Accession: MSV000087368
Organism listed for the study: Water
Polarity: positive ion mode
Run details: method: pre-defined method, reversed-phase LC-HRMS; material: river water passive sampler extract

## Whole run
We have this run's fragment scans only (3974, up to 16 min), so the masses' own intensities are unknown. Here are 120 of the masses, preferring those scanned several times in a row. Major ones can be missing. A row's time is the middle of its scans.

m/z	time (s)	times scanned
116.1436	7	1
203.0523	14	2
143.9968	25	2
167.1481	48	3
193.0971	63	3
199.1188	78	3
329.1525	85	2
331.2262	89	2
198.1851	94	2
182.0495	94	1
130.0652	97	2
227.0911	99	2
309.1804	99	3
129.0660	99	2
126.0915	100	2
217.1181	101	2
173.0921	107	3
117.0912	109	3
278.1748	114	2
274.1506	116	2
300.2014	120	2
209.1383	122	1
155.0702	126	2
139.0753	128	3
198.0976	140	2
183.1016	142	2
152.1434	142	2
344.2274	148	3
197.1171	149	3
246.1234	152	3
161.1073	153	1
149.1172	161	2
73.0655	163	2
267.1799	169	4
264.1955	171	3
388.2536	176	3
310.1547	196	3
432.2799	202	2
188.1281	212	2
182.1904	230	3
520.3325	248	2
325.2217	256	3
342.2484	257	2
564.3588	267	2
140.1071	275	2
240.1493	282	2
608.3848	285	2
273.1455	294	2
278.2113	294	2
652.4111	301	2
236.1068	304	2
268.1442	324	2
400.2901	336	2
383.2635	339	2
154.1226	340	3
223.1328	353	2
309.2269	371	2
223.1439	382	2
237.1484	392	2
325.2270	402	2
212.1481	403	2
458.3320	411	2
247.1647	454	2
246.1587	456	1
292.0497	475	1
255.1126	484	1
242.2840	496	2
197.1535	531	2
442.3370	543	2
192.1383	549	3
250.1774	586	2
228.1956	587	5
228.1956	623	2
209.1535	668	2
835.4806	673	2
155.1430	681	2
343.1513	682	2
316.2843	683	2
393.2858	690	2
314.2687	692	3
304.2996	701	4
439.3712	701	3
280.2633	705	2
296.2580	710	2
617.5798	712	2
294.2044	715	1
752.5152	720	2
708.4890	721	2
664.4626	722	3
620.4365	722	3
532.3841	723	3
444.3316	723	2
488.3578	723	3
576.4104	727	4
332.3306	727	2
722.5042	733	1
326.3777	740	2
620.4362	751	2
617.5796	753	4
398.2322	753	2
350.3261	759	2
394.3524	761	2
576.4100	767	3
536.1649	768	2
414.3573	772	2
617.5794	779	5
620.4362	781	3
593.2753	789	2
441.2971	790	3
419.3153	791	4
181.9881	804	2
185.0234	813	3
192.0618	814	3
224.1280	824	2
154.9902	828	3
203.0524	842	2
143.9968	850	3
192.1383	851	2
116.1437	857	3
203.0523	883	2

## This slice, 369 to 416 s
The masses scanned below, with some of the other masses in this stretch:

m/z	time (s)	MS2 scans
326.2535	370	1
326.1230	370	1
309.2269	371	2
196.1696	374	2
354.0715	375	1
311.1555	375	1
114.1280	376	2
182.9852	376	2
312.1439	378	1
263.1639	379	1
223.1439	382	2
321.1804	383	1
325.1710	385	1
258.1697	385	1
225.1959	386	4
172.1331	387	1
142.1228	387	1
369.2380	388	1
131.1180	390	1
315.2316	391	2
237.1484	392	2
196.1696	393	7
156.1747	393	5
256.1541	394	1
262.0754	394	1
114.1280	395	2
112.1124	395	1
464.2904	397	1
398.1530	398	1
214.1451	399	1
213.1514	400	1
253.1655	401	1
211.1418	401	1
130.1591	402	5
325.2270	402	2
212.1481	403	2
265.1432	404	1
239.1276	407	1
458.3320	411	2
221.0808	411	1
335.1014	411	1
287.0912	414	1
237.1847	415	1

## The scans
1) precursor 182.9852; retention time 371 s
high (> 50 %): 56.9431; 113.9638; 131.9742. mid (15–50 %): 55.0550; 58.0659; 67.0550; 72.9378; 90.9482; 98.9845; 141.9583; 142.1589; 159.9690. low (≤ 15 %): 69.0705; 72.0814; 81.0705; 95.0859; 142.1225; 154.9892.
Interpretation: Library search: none. No confident formula.

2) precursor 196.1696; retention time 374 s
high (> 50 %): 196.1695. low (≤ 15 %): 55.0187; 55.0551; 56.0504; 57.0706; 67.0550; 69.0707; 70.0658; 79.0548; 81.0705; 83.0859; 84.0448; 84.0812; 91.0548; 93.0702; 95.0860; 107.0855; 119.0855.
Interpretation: C12H22NO+; most likely C12H21NO as [M+H]+. No structure assigned. Estimated probability 0.75.
Annotated peaks: m/z 55.0187 C3H3O+; m/z 55.0551 C4H7+; m/z 56.0504 C3H6N+; m/z 57.0706 C4H9+; m/z 67.0550 C5H7+; m/z 69.0707 C5H9+; m/z 70.0658 C4H8N+; m/z 79.0548 C6H7+; m/z 81.0705 C6H9+; m/z 83.0859 C6H11+; m/z 84.0448 C4H6NO+; m/z 84.0812 C5H10N+; m/z 91.0548 C7H7+; m/z 93.0702 C7H9+; m/z 95.0860 C7H11+; m/z 107.0855 C8H11+ (loss of C4H11NO); m/z 119.0855 C9H11+; m/z 196.1695 precursor
Ranked candidates for C12H21NO [M+H]+: 5-[(E)-oct-1-enyl]pyrrolidin-2-one, CCCCCCC=CC1CCC(=O)N1 (0.17); none of these (0.83)

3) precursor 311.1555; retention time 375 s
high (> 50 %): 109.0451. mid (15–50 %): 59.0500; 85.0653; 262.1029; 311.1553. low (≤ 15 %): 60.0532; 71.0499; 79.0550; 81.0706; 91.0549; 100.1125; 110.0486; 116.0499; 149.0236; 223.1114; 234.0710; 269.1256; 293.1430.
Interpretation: Tentatively N-desmethyl-citalopram, CNCCCC1(c2ccc(F)cc2)OCc2cc(C#N)ccc21 (C19H19FN2O, [M+H]+). Estimated probability 0.59.
Annotated peaks: m/z 59.0500 C3H7O+; m/z 71.0499 C4H7O+; m/z 85.0653 C5H9O+; m/z 100.1125 C6H14N+; m/z 109.0451 C7H6F+; m/z 116.0499 C8H6N+; m/z 223.1114 C16H15O+ (loss of C3H5FN2); m/z 262.1029 C18H13FN+; m/z 311.1553 precursor
Ranked candidates for C19H19FN2O [M+H]+: N-desmethyl-citalopram, CNCCCC1(c2ccc(F)cc2)OCc2cc(C#N)ccc21 (0.59); [C-]#[N+]c1ccc2c(c1)COC2(CCCNC)c1ccc(F)cc1 (0.05); none of these (0.36)

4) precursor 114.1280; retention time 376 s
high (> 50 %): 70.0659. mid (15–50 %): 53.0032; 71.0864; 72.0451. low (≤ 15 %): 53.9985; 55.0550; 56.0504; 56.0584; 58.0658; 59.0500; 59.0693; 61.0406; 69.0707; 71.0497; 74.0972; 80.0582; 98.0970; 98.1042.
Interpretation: Best ion formula, uncertain: C7H16N+. Estimated probability 0.67.
Annotated peaks: m/z 55.0550 C4H7+ (loss of C3H9N); m/z 56.0504 C3H6N+ (loss of C4H10); m/z 58.0658 C3H8N+ (loss of C4H8); m/z 70.0659 C4H8N+ (loss of C3H8); m/z 71.0864 C5H11+ (loss of C2H5N); m/z 74.0972 C4H12N+ (loss of C3H4); m/z 98.0970 C6H12N+ (loss of CH4)

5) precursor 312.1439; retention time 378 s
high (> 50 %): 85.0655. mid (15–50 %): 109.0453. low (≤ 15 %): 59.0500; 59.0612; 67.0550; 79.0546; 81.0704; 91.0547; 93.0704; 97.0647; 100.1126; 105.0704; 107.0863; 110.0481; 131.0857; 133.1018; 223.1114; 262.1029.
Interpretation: C15H22NO6+; most likely C15H18O6 as [M+NH4]+. No structure assigned. Estimated probability 0.75.
Annotated peaks: m/z 59.0500 C3H7O+; m/z 67.0550 C5H7+; m/z 79.0546 C6H7+; m/z 81.0704 C6H9+; m/z 85.0655 C5H9O+; m/z 91.0547 C7H7+; m/z 93.0704 C7H9+; m/z 97.0647 C6H9O+; m/z 105.0704 C8H9+; m/z 107.0863 C8H11+; m/z 131.0857 C10H11+

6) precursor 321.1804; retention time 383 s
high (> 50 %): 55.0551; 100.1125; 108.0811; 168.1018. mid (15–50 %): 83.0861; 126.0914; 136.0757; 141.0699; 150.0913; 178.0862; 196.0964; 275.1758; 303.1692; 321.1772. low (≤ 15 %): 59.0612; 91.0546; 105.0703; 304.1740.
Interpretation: Ion formula C17H25N2O4+; adduct and structure open. Estimated probability 0.96.
Annotated peaks: m/z 55.0551 C4H7+; m/z 59.0612 C2H7N2+; m/z 83.0861 C6H11+; m/z 91.0546 C7H7+; m/z 100.1125 C6H14N+; m/z 105.0703 C8H9+; m/z 108.0811 C7H10N+; m/z 126.0914 C7H12NO+; m/z 136.0757 C8H10NO+; m/z 141.0699 C11H9+; m/z 150.0913 C9H12NO+; m/z 168.1018 C9H14NO2+; m/z 178.0862 C10H12NO2+; m/z 196.0964 C10H14NO3+; m/z 275.1758 C16H23N2O2+ (loss of CH2O2)

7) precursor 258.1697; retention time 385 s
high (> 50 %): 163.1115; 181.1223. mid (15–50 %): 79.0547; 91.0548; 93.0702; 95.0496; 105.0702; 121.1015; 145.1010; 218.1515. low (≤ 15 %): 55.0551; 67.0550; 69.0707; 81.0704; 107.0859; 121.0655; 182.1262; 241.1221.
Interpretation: C13H24NO4+; most likely C13H20O4 as [M+NH4]+. No structure assigned. Estimated probability 0.94.
Annotated peaks: m/z 55.0551 C4H7+; m/z 67.0550 C5H7+; m/z 69.0707 C5H9+; m/z 79.0547 C6H7+; m/z 81.0704 C6H9+; m/z 91.0548 C7H7+; m/z 93.0702 C7H9+; m/z 95.0496 C6H7O+; m/z 105.0702 C8H9+; m/z 107.0859 C8H11+; m/z 121.0655 C8H9O+; m/z 121.1015 C9H13+; m/z 145.1010 C11H13+; m/z 163.1115 C11H15O+; m/z 181.1223 C11H17O2+ (loss of C2H7NO2)

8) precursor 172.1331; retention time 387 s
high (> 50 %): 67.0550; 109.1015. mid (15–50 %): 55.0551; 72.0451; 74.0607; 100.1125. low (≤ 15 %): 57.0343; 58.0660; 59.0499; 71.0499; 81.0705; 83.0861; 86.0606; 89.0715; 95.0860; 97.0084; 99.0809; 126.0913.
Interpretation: Ion formula C9H18NO2+; adduct and structure open. Estimated probability 1.00.
Annotated peaks: m/z 55.0551 C4H7+; m/z 57.0343 C3H5O+; m/z 59.0499 C3H7O+; m/z 67.0550 C5H7+; m/z 71.0499 C4H7O+; m/z 81.0705 C6H9+ (loss of C3H9NO2); m/z 83.0861 C6H11+ (loss of C3H7NO2); m/z 95.0860 C7H11+ (loss of C2H7NO2); m/z 99.0809 C6H11O+ (loss of C3H7NO); m/z 109.1015 C8H13+ (loss of CH5NO2)

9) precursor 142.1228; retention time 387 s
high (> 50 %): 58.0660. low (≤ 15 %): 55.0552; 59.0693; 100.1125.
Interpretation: Ion formula C8H16NO+; adduct and structure open. Estimated probability 0.98.
Annotated peaks: m/z 55.0552 C4H7+ (loss of C4H9NO); m/z 58.0660 C3H8N+ (loss of C5H8O); m/z 100.1125 C6H14N+ (loss of C2H2O)

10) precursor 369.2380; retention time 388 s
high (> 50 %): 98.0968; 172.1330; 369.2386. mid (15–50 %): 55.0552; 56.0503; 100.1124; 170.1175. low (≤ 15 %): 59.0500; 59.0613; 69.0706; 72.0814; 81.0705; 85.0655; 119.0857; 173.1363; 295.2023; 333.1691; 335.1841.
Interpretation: Perindopril, CCCC(NC(C)C(=O)N1C(C(=O)O)CC2CCCCC21)C(=O)OCC or a close isomer (C19H32N2O5, [M+H]+). Estimated probability 0.99. Likely class: Carboxylic acids and derivatives.
Annotated peaks: m/z 55.0552 C4H7+; m/z 56.0503 C3H6N+; m/z 59.0500 C3H7O+; m/z 59.0613 C2H7N2+; m/z 69.0706 C5H9+; m/z 72.0814 C4H10N+; m/z 81.0705 C6H9+; m/z 85.0655 C5H9O+; m/z 98.0968 C6H12N+; m/z 100.1124 C6H14N+; m/z 119.0857 C9H11+; m/z 170.1175 C9H16NO2+; m/z 172.1330 C9H18NO2+; m/z 295.2023 C16H27N2O3+ (loss of C3H6O2); m/z 369.2386 precursor
Ranked candidates for C19H32N2O5 [M+H]+: Perindopril, CCCC(NC(C)C(=O)N1C(C(=O)O)CC2CCCCC21)C(=O)OCC (0.13); none of these (0.87)

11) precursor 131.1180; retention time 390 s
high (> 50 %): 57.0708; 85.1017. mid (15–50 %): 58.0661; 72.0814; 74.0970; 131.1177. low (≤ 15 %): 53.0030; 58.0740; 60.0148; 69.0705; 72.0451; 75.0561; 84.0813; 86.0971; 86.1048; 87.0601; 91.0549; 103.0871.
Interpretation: C6H15N2O+; most likely C6H14N2O as [M+H]+. No structure assigned. Estimated probability 0.92.
Annotated peaks: m/z 53.0030 C3HO+; m/z 57.0708 C4H9+ (loss of C2H6N2O); m/z 58.0661 C3H8N+ (loss of C3H7NO); m/z 72.0814 C4H10N+ (loss of C2H5NO); m/z 74.0970 C4H12N+ (loss of C2H3NO); m/z 75.0561 C2H7N2O+ (loss of C4H8); m/z 84.0813 C5H10N+ (loss of CH5NO); m/z 86.0971 C5H12N+ (loss of CH3NO); m/z 103.0871 C4H11N2O+ (loss of C2H4); m/z 131.1177 precursor
Ranked candidates for C6H14N2O [M+H]+: N-butyl-N-ethylnitrous amide, CCCCN(CC)N=O (0.31); none of these (0.69)

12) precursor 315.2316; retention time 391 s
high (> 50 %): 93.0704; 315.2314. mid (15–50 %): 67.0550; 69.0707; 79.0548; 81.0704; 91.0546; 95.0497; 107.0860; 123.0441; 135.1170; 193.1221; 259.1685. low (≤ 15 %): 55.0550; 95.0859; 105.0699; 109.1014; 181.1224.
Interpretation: C21H31O2+; most likely C21H30O2 as [M+H]+. No structure assigned. Estimated probability 0.97.
Annotated peaks: m/z 55.0550 C4H7+; m/z 67.0550 C5H7+; m/z 69.0707 C5H9+; m/z 79.0548 C6H7+; m/z 81.0704 C6H9+; m/z 91.0546 C7H7+; m/z 93.0704 C7H9+; m/z 95.0497 C6H7O+; m/z 95.0859 C7H11+; m/z 105.0699 C8H9+; m/z 107.0860 C8H11+; m/z 109.1014 C8H13+; m/z 123.0441 C7H7O2+; m/z 135.1170 C10H15+; m/z 181.1224 C11H17O2+; m/z 193.1221 C12H17O2+; m/z 315.2314 precursor
Ranked candidates for C21H30O2 [M+H]+: delta9-Tetrahydrocannabinol, CCCCCc1cc(O)c2c(c1)OC(C)(C)C1CCC(C)=CC21 (0.16); Cannabidiol, C=C(C)C1CCC(C)=CC1c1c(O)cc(CCCCC)cc1O (0.14); C=C(C)C1CC(C)C=CC1c1c(O)cc(CCCCC)cc1O (0.04); C=C(C)C1CCC=C(C)C1c1c(O)cc(CCCCC)cc1O (0.04); none of these (0.62)

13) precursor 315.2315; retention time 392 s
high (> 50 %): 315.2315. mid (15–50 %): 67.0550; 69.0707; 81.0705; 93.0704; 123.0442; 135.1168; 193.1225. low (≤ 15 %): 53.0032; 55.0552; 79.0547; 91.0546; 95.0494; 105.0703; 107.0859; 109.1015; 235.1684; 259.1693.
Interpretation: C21H31O2+; most likely C21H30O2 as [M+H]+. No structure assigned. Estimated probability 0.97.
Annotated peaks: m/z 53.0032 C3HO+; m/z 55.0552 C4H7+; m/z 67.0550 C5H7+; m/z 69.0707 C5H9+; m/z 79.0547 C6H7+; m/z 81.0705 C6H9+; m/z 91.0546 C7H7+; m/z 93.0704 C7H9+; m/z 95.0494 C6H7O+; m/z 105.0703 C8H9+; m/z 107.0859 C8H11+; m/z 109.1015 C8H13+; m/z 123.0442 C7H7O2+; m/z 135.1168 C10H15+; m/z 193.1225 C12H17O2+; m/z 259.1693 C17H23O2+ (loss of C4H8); m/z 315.2315 precursor
Ranked candidates for C21H30O2 [M+H]+: delta9-Tetrahydrocannabinol, CCCCCc1cc(O)c2c(c1)OC(C)(C)C1CCC(C)=CC21 (0.16); Cannabidiol, C=C(C)C1CCC(C)=CC1c1c(O)cc(CCCCC)cc1O (0.14); C=C(C)C1CC(C)C=CC1c1c(O)cc(CCCCC)cc1O (0.04); C=C(C)C1CCC=C(C)C1c1c(O)cc(CCCCC)cc1O (0.04); none of these (0.62)

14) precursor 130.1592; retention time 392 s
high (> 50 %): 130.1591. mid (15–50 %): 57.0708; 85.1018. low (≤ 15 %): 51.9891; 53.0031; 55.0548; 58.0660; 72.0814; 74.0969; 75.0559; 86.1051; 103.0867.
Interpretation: Ion formula C8H20N+; adduct and structure open. Estimated probability 0.97.
Annotated peaks: m/z 57.0708 C4H9+ (loss of C4H11N); m/z 58.0660 C3H8N+ (loss of C5H12); m/z 72.0814 C4H10N+ (loss of C4H10); m/z 74.0969 C4H12N+ (loss of C4H8); m/z 85.1018 C6H13+ (loss of C2H7N); m/z 130.1591 precursor

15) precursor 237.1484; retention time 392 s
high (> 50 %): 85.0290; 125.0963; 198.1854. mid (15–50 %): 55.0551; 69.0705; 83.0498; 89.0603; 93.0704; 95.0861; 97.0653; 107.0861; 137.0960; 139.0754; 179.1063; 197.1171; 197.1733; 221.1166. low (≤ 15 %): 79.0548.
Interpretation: C14H21O3+; most likely C14H20O3 as [M+H]+. No structure assigned. Estimated probability 0.92.
Annotated peaks: m/z 55.0551 C4H7+; m/z 69.0705 C5H9+; m/z 79.0548 C6H7+; m/z 83.0498 C5H7O+; m/z 85.0290 C4H5O2+; m/z 93.0704 C7H9+; m/z 95.0861 C7H11+; m/z 97.0653 C6H9O+; m/z 107.0861 C8H11+; m/z 125.0963 C8H13O+; m/z 137.0960 C9H13O+; m/z 139.0754 C8H11O2+ (loss of C6H10O); m/z 179.1063 C11H15O2+ (loss of C3H6O); m/z 197.1171 C11H17O3+ (loss of C3H4)
Ranked candidates for C14H20O3 [M+H]+: 3(10)-Caren-4-ol, acetoacetic acid ester, C=C1CC2C(CC1OC(=O)CC(C)=O)C2(C)C (0.08); CC(=O)CC(=O)C=CC12OC1CCCC2(C)C (in silico) (0.05); none of these (0.87)

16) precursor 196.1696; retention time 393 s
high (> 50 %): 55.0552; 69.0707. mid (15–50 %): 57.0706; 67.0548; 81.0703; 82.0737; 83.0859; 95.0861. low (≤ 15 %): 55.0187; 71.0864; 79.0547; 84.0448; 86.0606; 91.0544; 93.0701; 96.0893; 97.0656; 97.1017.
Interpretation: Ion formula C12H22NO+; adduct and structure open. Estimated probability 1.00.
Annotated peaks: m/z 55.0187 C3H3O+; m/z 55.0552 C4H7+; m/z 57.0706 C4H9+; m/z 67.0548 C5H7+; m/z 69.0707 C5H9+; m/z 71.0864 C5H11+; m/z 79.0547 C6H7+; m/z 81.0703 C6H9+; m/z 83.0859 C6H11+; m/z 84.0448 C4H6NO+; m/z 86.0606 C4H8NO+; m/z 91.0544 C7H7+; m/z 93.0701 C7H9+; m/z 95.0861 C7H11+; m/z 97.0656 C6H9O+ (loss of C6H13N); m/z 97.1017 C7H13+ (loss of C5H9NO)

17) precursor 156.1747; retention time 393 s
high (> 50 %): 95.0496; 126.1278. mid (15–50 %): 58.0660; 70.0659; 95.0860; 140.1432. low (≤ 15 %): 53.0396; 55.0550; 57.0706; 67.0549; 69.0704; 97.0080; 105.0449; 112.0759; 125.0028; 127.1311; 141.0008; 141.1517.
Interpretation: Ion formula C10H22N+; adduct and structure open. Estimated probability 0.98.
Annotated peaks: m/z 53.0396 C4H5+; m/z 55.0550 C4H7+; m/z 57.0706 C4H9+ (loss of C6H13N); m/z 58.0660 C3H8N+ (loss of C7H14); m/z 67.0549 C5H7+; m/z 69.0704 C5H9+ (loss of C5H13N); m/z 70.0659 C4H8N+ (loss of C6H14); m/z 126.1278 C8H16N+ (loss of C2H6); m/z 140.1432 C9H18N+ (loss of CH4)

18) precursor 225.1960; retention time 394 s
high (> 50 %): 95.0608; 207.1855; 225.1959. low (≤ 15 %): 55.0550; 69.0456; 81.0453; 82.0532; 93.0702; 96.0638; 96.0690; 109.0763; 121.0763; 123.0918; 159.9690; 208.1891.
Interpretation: C13H25N2O+; most likely C13H24N2O as [M+H]+. No structure assigned. Estimated probability 0.99.
Annotated peaks: m/z 69.0456 C3H5N2+; m/z 81.0453 C4H5N2+; m/z 95.0608 C5H7N2+; m/z 109.0763 C6H9N2+; m/z 121.0763 C7H9N2+; m/z 207.1855 C13H23N2+ (loss of H2O); m/z 225.1959 precursor
Ranked candidates for C13H24N2O [M+H]+: 1-(1H-imidazol-2-yl)decan-1-ol, CCCCCCCCCC(O)c1ncc[nH]1 (0.31); none of these (0.69)

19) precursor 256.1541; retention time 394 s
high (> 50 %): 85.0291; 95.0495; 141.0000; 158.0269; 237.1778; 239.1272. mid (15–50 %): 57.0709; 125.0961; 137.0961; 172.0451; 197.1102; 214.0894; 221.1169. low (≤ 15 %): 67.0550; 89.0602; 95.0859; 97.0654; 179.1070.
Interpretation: C13H22NO4+; most likely C13H18O4 as [M+NH4]+. No structure assigned.

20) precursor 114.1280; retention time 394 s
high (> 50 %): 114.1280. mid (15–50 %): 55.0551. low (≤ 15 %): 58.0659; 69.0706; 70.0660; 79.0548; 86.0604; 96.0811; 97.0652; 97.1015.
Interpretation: Ion formula C7H16N+; adduct and structure open. Estimated probability 1.00.
Annotated peaks: m/z 55.0551 C4H7+ (loss of C3H9N); m/z 58.0659 C3H8N+ (loss of C4H8); m/z 69.0706 C5H9+ (loss of C2H7N); m/z 97.1015 C7H13+ (loss of NH3); m/z 114.1280 precursor

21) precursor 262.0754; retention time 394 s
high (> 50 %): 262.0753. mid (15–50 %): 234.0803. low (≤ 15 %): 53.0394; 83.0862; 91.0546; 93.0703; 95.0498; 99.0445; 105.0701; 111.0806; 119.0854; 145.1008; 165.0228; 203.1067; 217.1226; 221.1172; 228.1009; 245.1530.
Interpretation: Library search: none. No confident formula. Neutral losses: CO to 234.0803. By mass alone: 119.0854 C9H11+, 111.0806 C7H11O+, 105.0701 C8H9+, 99.0445 C5H7O2+, 95.0498 C6H7O+, 93.0703 C7H9+, 91.0546 C7H7+, 83.0862 C6H11+. Often a marker: 91.0546 (benzyl or tropylium); isomers are possible.

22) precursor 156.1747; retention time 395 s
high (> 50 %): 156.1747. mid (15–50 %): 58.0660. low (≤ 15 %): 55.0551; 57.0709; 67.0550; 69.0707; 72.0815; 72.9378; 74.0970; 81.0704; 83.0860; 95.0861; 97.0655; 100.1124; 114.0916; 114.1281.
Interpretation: Ion formula C10H22N+; adduct and structure open. Estimated probability 0.99.
Annotated peaks: m/z 55.0551 C4H7+; m/z 57.0709 C4H9+ (loss of C6H13N); m/z 58.0660 C3H8N+ (loss of C7H14); m/z 67.0550 C5H7+; m/z 69.0707 C5H9+ (loss of C5H13N); m/z 72.0815 C4H10N+ (loss of C6H12); m/z 74.0970 C4H12N+ (loss of C6H10); m/z 83.0860 C6H11+ (loss of C4H11N); m/z 100.1124 C6H14N+ (loss of C4H8); m/z 114.1281 C7H16N+ (loss of C3H6); m/z 156.1747 precursor

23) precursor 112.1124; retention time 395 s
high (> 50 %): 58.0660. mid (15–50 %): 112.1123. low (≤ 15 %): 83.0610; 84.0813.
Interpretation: Ion formula C7H14N+; adduct and structure open. Estimated probability 0.91.
Annotated peaks: m/z 58.0660 C3H8N+ (loss of C4H6); m/z 112.1123 precursor
Ranked candidates for C7H14N [M]+: 1,1-dimethyl-3,6-dihydro-2H-pyridin-1-ium, C[N+]1(C)CC=CCC1 (0.41); C=CC1CC[N+]1(C)C (in silico) (0.03); none of these (0.56)

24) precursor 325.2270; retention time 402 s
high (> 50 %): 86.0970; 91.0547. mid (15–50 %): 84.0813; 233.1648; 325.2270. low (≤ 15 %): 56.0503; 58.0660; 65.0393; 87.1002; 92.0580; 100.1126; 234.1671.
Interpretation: Denatonium, C21H29N2O, [M]+, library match (level 2). SMILES c1(C[N+](CC)(CC)CC(=O)Nc2c(C)cccc2C)ccccc1. Compound class: Organic acids and derivatives > Carboxylic acids and derivatives.
Annotated peaks: m/z 56.0503 C3H6N+; m/z 58.0660 C3H8N+; m/z 84.0813 C5H10N+; m/z 86.0970 C5H12N+; m/z 91.0547 C7H7+ benzyl/tropylium; m/z 233.1648 C14H21N2O+ (loss of C7H8); m/z 325.2270 precursor

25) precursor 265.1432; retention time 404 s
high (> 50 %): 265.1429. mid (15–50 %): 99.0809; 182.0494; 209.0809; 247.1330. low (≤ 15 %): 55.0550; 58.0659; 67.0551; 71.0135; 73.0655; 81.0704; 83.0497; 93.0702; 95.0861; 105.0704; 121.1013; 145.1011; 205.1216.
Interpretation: Ion formula C15H21O4+; adduct and structure open. Estimated probability 1.00.
Annotated peaks: m/z 55.0550 C4H7+; m/z 67.0551 C5H7+; m/z 71.0135 C3H3O2+; m/z 73.0655 C4H9O+; m/z 81.0704 C6H9+; m/z 83.0497 C5H7O+; m/z 93.0702 C7H9+; m/z 95.0861 C7H11+; m/z 99.0809 C6H11O+; m/z 105.0704 C8H9+; m/z 121.1013 C9H13+; m/z 145.1011 C11H13+; m/z 209.0809 C11H13O4+ (loss of C4H8); m/z 247.1330 C15H19O3+ (loss of H2O); m/z 265.1429 precursor

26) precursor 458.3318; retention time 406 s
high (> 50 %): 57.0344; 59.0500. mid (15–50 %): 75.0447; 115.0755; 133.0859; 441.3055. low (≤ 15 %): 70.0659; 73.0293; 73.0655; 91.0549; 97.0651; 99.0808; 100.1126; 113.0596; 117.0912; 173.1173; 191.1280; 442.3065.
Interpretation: C21H48NO9+; most likely C21H44O9 as [M+NH4]+. No structure assigned. Estimated probability 0.99. Likely class: Organooxygen compounds.
Annotated peaks: m/z 57.0344 C3H5O+; m/z 59.0500 C3H7O+; m/z 73.0293 C3H5O2+; m/z 75.0447 C3H7O2+; m/z 115.0755 C6H11O2+; m/z 117.0912 C6H13O2+; m/z 133.0859 C6H13O3+; m/z 173.1173 C9H17O3+; m/z 441.3055 C21H45O9+ (loss of NH3)
Ranked candidates for C21H44O9 [M+NH4]+: CC(O)COC(C)COCC(COCC(C)OCC(C)O)OCC(C)OCC(C)O (0.18); CC(CO)OCC(C)OCC(C)OCC(C)OCC(C)OCC(C)OCC(O)CO (0.09); CC(O)COC(CO)COC(C)COC(C)COC(C)COC(C)COC(C)CO (in silico) (0.05); none of these (0.68)

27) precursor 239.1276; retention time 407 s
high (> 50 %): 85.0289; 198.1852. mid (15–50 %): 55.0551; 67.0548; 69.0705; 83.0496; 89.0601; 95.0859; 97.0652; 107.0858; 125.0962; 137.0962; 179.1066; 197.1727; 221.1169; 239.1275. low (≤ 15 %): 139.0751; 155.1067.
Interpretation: C13H19O4+; most likely C13H18O4 as [M+H]+. No structure assigned. Estimated probability 0.97.
Annotated peaks: m/z 55.0551 C4H7+; m/z 67.0548 C5H7+; m/z 69.0705 C5H9+; m/z 83.0496 C5H7O+; m/z 85.0289 C4H5O2+; m/z 89.0601 C4H9O2+; m/z 95.0859 C7H11+; m/z 97.0652 C6H9O+; m/z 107.0858 C8H11+; m/z 125.0962 C8H13O+; m/z 137.0962 C9H13O+; m/z 139.0751 C8H11O2+; m/z 155.1067 C9H15O2+ (loss of C4H4O2); m/z 179.1066 C11H15O2+ (loss of C2H4O2); m/z 221.1169 C13H17O3+ (loss of H2O); m/z 239.1275 precursor

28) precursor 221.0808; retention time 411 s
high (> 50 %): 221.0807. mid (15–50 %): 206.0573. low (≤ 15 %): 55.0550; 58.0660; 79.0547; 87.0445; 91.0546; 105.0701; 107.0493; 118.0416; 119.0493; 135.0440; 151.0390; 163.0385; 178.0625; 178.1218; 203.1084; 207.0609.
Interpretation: Ion formula C12H13O4+; adduct and structure open. Estimated probability 1.00.
Annotated peaks: m/z 55.0550 C4H7+; m/z 79.0547 C6H7+; m/z 87.0445 C4H7O2+; m/z 91.0546 C7H7+; m/z 105.0701 C8H9+; m/z 107.0493 C7H7O+; m/z 119.0493 C8H7O+; m/z 135.0440 C8H7O2+ (loss of C4H6O2); m/z 151.0390 C8H7O3+ (loss of C4H6O); m/z 163.0385 C9H7O3+ (loss of C3H6O); m/z 178.0625 C10H10O3+•; m/z 206.0573 C11H10O4+•; m/z 221.0807 precursor

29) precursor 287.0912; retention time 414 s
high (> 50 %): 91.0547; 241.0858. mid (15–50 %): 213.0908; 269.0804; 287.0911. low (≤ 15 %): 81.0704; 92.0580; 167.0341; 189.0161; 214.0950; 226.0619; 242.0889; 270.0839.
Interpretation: C16H15O5+; most likely C16H14O5 as [M+H]+. No structure assigned. Estimated probability 0.98.
Annotated peaks: m/z 91.0547 C7H7+; m/z 167.0341 C8H7O4+; m/z 213.0908 C14H13O2+ (loss of C2H2O3); m/z 241.0858 C15H13O3+ (loss of CH2O2); m/z 269.0804 C16H13O4+ (loss of H2O); m/z 287.0911 precursor

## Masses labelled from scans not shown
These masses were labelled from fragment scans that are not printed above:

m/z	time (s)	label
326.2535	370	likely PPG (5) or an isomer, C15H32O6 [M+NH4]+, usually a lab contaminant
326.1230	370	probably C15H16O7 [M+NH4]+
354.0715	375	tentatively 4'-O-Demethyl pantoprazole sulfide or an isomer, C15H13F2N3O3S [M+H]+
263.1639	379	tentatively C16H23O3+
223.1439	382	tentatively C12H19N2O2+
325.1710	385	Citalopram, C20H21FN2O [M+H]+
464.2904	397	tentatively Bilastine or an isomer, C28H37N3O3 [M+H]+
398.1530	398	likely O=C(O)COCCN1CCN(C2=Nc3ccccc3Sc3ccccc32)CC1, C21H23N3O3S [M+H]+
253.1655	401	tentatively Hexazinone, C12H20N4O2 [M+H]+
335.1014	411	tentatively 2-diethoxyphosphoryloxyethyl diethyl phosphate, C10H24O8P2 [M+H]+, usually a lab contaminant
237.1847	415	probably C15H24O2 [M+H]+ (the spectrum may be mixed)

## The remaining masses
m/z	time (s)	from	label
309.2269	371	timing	probably [M+H]+ of the molecule that gives 326.2535 (likely PPG (5) or an isomer), usually a lab contaminant
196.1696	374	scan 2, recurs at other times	probably C12H21NO [M+H]+ (perhaps background, or a peak's tail)
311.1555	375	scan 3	tentatively N-desmethyl-citalopram, C19H19FN2O [M+H]+
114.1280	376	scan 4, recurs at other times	tentatively C7H16N+ (perhaps background, or a peak's tail)
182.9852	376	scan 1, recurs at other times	no label (perhaps background, or a peak's tail)
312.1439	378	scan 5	probably C15H18O6 [M+NH4]+
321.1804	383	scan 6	C17H25N2O4+
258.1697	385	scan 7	probably C13H20O4 [M+NH4]+
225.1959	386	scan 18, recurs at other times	probably C13H24N2O [M+H]+ (perhaps background, or a peak's tail)
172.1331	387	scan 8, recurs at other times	C9H18NO2+ (perhaps background, or a peak's tail)
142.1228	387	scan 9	C8H16NO+
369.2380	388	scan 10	Perindopril or an isomer, C19H32N2O5 [M+H]+
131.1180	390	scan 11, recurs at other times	probably C6H14N2O [M+H]+ (perhaps background, or a peak's tail)
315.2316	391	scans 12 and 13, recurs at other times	probably C21H30O2 [M+H]+ (perhaps background, or a peak's tail)
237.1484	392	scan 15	probably C14H20O3 [M+H]+
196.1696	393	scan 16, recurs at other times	C12H22NO+ (perhaps background, or a peak's tail)
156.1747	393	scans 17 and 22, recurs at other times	C10H22N+ (perhaps background, or a peak's tail)
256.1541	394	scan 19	probably C13H18O4 [M+NH4]+
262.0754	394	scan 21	no label
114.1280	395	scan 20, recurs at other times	C7H16N+ (perhaps background, or a peak's tail)
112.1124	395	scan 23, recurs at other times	C7H14N+ (perhaps background, or a peak's tail)
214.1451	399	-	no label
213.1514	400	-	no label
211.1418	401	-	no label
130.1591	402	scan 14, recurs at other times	C8H20N+ (perhaps background, or a peak's tail)
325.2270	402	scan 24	putatively Denatonium, C21H29N2O [M]+, usually a lab contaminant
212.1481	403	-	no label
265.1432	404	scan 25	C15H21O4+
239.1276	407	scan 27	probably C13H18O4 [M+H]+
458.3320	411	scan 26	probably C21H44O9 [M+NH4]+
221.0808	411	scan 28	C12H13O4+
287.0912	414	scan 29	probably C16H14O5 [M+H]+

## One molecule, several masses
- At 370 s, 2 masses probably come from one molecule, likely PPG (5) or an isomer (C15H32O6), usually a lab contaminant: 326.2535 [M+NH4]+ and 309.2269 [M+H]+.